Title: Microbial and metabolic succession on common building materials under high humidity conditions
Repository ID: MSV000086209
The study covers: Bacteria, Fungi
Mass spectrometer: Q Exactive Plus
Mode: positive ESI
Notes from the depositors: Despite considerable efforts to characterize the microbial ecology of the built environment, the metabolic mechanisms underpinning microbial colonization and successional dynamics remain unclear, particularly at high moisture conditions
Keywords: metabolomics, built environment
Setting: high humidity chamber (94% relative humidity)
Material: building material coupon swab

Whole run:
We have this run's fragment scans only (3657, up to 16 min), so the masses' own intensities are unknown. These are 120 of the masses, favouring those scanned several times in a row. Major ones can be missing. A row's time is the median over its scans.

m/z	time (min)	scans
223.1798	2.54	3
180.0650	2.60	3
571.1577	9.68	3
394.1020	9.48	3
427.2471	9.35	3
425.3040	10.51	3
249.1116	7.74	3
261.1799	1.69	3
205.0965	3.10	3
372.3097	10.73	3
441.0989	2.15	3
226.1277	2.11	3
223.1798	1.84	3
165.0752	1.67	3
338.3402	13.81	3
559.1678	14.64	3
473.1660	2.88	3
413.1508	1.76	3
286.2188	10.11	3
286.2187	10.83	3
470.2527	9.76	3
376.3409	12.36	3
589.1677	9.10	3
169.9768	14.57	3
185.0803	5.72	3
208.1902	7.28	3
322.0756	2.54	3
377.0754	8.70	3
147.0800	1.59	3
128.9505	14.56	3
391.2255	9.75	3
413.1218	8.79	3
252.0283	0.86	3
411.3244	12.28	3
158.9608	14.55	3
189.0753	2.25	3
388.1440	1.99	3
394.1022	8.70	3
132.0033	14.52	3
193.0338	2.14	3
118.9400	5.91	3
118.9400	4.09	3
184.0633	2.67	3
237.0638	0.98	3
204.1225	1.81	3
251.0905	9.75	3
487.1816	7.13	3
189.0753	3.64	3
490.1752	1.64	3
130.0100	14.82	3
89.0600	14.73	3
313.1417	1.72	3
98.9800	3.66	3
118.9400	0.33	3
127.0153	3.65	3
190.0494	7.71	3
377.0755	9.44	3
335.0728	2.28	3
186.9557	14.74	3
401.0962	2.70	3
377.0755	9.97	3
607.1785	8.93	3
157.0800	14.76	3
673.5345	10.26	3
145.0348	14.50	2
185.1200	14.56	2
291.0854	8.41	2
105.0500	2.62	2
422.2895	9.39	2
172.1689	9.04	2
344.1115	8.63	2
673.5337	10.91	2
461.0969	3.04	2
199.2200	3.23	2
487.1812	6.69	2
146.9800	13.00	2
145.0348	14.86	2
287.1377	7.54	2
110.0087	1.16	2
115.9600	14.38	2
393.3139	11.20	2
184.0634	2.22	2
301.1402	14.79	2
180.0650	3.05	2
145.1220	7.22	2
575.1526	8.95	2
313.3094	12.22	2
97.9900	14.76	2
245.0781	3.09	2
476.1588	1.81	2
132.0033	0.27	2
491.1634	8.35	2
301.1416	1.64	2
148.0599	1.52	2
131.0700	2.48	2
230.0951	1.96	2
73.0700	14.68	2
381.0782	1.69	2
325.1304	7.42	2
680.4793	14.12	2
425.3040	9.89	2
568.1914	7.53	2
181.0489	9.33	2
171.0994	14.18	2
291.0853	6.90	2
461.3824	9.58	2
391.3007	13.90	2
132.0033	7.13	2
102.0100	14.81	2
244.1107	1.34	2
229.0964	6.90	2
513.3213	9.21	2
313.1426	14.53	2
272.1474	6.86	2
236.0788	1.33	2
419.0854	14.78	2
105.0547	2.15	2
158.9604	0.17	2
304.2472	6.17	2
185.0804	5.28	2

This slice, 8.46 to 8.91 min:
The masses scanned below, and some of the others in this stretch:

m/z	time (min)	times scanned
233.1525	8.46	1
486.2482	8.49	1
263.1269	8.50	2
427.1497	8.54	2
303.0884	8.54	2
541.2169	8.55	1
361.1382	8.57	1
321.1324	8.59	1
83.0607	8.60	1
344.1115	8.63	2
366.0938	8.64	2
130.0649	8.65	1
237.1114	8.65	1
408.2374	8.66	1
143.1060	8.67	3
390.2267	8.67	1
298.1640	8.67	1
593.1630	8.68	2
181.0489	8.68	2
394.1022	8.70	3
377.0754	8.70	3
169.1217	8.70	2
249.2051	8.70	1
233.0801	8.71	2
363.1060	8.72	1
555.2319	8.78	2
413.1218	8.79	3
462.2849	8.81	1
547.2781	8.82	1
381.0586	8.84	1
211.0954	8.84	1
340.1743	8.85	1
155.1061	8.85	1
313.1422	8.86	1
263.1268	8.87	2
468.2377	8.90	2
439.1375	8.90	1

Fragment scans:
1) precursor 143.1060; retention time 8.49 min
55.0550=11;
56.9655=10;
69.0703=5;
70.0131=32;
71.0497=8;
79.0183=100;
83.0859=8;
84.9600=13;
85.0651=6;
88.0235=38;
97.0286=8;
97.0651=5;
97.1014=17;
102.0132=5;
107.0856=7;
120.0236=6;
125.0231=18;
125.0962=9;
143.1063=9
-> Likely formula C8H14O2 ([M+H]+, ion C8H15O2+). Much of the strong signal is not assigned to this ion.

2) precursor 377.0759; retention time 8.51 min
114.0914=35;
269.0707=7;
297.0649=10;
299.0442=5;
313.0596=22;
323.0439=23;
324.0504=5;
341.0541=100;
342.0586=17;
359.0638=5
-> Losses from the precursor: 3 H2O to 323.0439, CH2O2 + H2O to 313.0596. Low-mass fragments fit 114.0914 C6H12NO+. Ranked ion formulas (unconfirmed): C12H17N4O8S+ 0.11.

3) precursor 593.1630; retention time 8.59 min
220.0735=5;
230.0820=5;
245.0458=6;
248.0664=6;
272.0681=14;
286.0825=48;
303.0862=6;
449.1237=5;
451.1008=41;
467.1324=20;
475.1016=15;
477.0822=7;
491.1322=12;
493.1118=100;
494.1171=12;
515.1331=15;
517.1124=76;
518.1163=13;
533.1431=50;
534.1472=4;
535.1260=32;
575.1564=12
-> Tentatively aurasperone C, COc1cc(OC)c2c(O)c3c(c(-c4c(O)cc5cc6c(c(O)c5c4OC)C(=O)CC(C)(O)O6)c2c1)OC(C)(O)CC3=O or a related isomer (C31H28O12, [M+H]+). Estimated probability 0.52. Likely class: Naphthopyrans.
Candidates for C31H28O12 [M+H]+, with the chance of each:
aurasperone C, COc1cc(OC)c2c(O)c3c(c(-c4c(O)cc5cc6c(c(O)c5c4OC)C(=O)CC(C)(O)O6)c2c1)OC(C)(O)CC3=O, p=0.35
none of these, p=0.65
Fragment ions:
272.0681 C15H12O5+•
286.0825 C16H14O5+•
303.0862 C16H15O6+
449.1237 C25H21O8+
451.1008 C24H19O9+
467.1324 C25H23O9+
475.1016 C26H19O9+
477.0822 C25H17O10+
491.1322 C27H23O9+
493.1118 C26H21O10+
515.1331 C29H23O9+
517.1124 C28H21O10+
533.1431 C29H25O10+
575.1564 C31H27O11+

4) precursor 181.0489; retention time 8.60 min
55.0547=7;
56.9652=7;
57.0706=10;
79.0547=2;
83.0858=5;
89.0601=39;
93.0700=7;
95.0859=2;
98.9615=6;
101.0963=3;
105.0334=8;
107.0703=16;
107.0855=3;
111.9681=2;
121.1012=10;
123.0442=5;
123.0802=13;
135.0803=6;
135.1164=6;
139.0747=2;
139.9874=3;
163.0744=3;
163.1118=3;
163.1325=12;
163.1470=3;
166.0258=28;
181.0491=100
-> Tentative composition C9H9O4+. A better scan would help confirm this.

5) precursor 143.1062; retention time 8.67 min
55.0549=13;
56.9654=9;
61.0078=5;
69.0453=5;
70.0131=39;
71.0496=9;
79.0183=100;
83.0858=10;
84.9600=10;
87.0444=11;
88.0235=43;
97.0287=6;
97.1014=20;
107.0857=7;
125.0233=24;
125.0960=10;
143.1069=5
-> Likely formula C8H14O2 ([M+H]+, ion C8H15O2+). Much of the strong signal is not assigned to this ion.

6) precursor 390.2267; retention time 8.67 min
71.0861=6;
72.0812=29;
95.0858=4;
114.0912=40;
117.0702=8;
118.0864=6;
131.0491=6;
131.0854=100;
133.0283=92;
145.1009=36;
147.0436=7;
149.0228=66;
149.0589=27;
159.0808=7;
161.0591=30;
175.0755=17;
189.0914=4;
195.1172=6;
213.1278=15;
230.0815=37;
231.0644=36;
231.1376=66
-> Ion formula C22H32NO5+; adduct and structure open. Estimated probability 1.00. Likely class: Naphthofurans.
Fragment ions:
71.0861 C5H11+
72.0812 C4H10N+
95.0858 C7H11+
114.0912 C6H12NO+
117.0702 C9H9+
118.0864 C5H12NO2+
131.0491 C9H7O+
131.0854 C10H11+
133.0283 C8H5O2+
145.1009 C11H13+
147.0436 C9H7O2+
149.0228 C8H5O3+
149.0589 C9H9O2+
159.0808 C11H11O+
161.0591 C10H9O2+
175.0755 C11H11O2+
189.0914 C12H13O2+
195.1172 C15H15+
213.1278 C15H17O+
230.0815 C13H12NO3+
231.0644 C13H11O4+
231.1376 C15H19O2+

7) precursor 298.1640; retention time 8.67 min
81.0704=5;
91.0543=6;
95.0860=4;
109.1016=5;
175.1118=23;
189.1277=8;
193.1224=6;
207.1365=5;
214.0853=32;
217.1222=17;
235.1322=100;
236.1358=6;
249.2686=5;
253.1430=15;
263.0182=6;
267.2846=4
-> Ion formula C15H24NO5+; adduct and structure open. Estimated probability 0.98.
Fragment ions:
81.0704 C6H9+
91.0543 C7H7+
95.0860 C7H11+
109.1016 C8H13+
175.1118 C12H15O+
189.1277 C13H17O+
193.1224 C12H17O2+
214.0853 C13H12NO2+
217.1222 C14H17O2+
235.1322 C14H19O3+
253.1430 C14H21O4+

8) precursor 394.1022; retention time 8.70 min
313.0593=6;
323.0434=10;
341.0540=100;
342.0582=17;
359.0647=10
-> Losses from the precursor: H2O + NH3 to 359.0647. Ranked ion formulas (unconfirmed): C20H16N3O6+ 0.76. The first would be C20H15N3O6 as [M+H]+.

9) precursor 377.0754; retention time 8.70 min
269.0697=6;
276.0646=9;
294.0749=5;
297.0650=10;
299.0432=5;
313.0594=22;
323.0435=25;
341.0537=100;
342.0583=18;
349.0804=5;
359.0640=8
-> Losses from the precursor: 3 H2O to 323.0435, CH2O2 + H2O to 313.0594. Ranked ion formulas (unconfirmed): C18H15F2N2O3S+ 0.69. The first would be C18H14F2N2O3S as [M+H]+. Under C18H15F2N2O3S+: fragment formulas: 359.0640 C18H13F2N2O2S+, 349.0804 C17H15F2N2O2S+, 341.0537 C18H11F2N2OS+, 323.0435 C18H9F2N2S+, 313.0594 C17H11F2N2S+, 299.0432 C16H9F2N2S+.

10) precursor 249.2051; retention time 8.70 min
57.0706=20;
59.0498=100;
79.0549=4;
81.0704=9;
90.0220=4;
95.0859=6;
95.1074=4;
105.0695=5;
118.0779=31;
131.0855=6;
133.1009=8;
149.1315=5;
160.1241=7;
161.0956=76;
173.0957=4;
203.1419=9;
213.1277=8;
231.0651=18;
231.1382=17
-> Low-mass fragments fit 59.0498 C3H7O+, 57.0706 C4H9+.

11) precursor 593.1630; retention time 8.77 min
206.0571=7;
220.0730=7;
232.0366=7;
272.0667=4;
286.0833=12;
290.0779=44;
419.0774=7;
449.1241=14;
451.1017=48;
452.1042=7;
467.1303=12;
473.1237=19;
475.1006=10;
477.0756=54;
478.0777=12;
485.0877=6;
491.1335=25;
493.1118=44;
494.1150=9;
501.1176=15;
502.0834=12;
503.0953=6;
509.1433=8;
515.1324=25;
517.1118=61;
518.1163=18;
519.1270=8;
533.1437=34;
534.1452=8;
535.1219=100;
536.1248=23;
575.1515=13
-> Likely formula C31H28O12 ([M+H]+, ion C31H29O12+). Estimated probability 0.99. Likely class: Naphthopyrans.
Candidates for C31H28O12 [M+H]+, with the chance of each:
aurasperone C, COc1cc(OC)c2c(O)c3c(c(-c4c(O)cc5cc6c(c(O)c5c4OC)C(=O)CC(C)(O)O6)c2c1)OC(C)(O)CC3=O, p=0.43
none of these, p=0.57
Fragment ions:
286.0833 C16H14O5+•
290.0779 C15H14O6+•
419.0774 C23H15O8+
449.1241 C25H21O8+
451.1017 C24H19O9+
473.1237 C27H21O8+
475.1006 C26H19O9+
491.1335 C27H23O9+
493.1118 C26H21O10+
501.1176 C28H21O9+
503.0953 C27H19O10+
509.1433 C27H25O10+
515.1324 C29H23O9+
517.1118 C28H21O10+
519.1270 C28H23O10+
533.1437 C29H25O10+
535.1219 C28H23O11+
575.1515 C31H27O11+

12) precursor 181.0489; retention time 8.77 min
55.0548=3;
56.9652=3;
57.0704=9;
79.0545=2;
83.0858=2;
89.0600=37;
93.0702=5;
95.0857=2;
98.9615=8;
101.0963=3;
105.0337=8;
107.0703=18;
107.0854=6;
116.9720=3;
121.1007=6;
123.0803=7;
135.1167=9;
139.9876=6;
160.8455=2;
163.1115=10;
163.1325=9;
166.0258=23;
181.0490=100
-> Tentative composition C9H9O4+. A better scan would help confirm this.

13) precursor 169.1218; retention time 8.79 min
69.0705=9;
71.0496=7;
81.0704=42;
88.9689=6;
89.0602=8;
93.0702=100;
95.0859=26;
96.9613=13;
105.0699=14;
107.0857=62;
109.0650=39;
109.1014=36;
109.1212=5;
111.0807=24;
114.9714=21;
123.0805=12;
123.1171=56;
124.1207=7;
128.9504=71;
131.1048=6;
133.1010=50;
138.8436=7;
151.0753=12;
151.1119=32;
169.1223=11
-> Likely formula C10H16O2 ([M+H]+, ion C10H17O2+). Estimated probability 0.96.
Fragment ions:
69.0705 C5H9+
71.0496 C4H7O+
81.0704 C6H9+
93.0702 C7H9+
95.0859 C7H11+
105.0699 C8H9+
107.0857 C8H11+
109.0650 C7H9O+
109.1014 C8H13+
111.0807 C7H11O+
123.0805 C8H11O+
123.1171 C9H15+
133.1010 C10H13+
151.1119 C10H15O+
169.1223 precursor

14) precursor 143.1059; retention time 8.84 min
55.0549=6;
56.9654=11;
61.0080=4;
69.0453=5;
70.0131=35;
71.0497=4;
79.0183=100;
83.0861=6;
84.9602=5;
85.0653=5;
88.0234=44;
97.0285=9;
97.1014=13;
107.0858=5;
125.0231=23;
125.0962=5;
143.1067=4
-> Likely formula C8H14O2 ([M+H]+, ion C8H15O2+). Much of the strong signal is not assigned to this ion.

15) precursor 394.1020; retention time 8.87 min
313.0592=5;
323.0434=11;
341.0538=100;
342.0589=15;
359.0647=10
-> Losses from the precursor: H2O + NH3 to 359.0647. Ranked ion formulas (unconfirmed): C20H16N3O6+ 0.77; C16H22NNaO7P+ 0.09. The first would be C20H15N3O6 as [M+H]+.

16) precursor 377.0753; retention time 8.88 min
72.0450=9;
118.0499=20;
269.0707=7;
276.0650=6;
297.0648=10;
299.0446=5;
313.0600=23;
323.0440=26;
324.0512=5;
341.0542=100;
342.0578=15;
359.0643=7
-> Losses from the precursor: 2 H2O to 341.0542, 3 H2O to 323.0440, CH2O2 + H2O to 313.0600. Ranked ion formulas (unconfirmed): C20H13N2O6+ 0.67; C12H17N4O8S+ 0.27. The first would be C20H12N2O6 as [M+H]+. Under C20H13N2O6+: fragments: 359.0643 C20H11N2O5+, 324.0512 C17H10NO6+, 276.0650 C17H10NO3+.

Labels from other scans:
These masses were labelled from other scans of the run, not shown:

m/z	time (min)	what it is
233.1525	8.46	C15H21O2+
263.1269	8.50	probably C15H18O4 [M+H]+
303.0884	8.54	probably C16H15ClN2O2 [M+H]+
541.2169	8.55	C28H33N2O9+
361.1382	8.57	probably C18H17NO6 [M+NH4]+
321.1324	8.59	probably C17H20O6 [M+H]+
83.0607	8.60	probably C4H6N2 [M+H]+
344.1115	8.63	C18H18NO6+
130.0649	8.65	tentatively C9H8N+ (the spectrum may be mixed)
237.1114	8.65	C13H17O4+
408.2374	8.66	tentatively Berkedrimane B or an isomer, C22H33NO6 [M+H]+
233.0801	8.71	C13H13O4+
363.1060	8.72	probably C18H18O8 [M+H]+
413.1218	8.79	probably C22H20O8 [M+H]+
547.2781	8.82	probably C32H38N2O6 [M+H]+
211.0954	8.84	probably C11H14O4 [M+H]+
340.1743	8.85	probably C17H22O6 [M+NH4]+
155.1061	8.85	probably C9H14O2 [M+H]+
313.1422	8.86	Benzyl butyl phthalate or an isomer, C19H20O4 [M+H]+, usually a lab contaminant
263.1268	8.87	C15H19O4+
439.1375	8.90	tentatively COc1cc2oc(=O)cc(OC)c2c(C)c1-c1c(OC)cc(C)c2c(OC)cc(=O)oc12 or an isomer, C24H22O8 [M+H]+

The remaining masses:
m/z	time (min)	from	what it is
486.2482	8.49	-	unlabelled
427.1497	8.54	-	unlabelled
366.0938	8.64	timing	probably [M+Na]+ of the molecule that gives 361.1382 (C18H17NO6)
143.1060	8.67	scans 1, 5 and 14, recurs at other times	probably C8H14O2 [M+H]+ (the spectrum may be mixed) (perhaps background, or a peak's tail)
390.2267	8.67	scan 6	C22H32NO5+
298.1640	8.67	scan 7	C15H24NO5+
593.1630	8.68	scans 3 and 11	tentatively aurasperone C or an isomer, C31H28O12 [M+H]+
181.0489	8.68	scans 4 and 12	tentatively C9H9O4+
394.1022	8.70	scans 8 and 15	unlabelled
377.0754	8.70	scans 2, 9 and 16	unlabelled
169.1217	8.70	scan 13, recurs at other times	probably C10H16O2 [M+H]+ (perhaps background, or a peak's tail)
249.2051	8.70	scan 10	unlabelled
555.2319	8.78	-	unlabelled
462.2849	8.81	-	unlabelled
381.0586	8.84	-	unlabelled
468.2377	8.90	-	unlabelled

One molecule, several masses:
- At 8.57 min, 2 masses probably come from one molecule, C18H17NO6: 361.1382 [M+NH4]+ and 366.0938 [M+Na]+.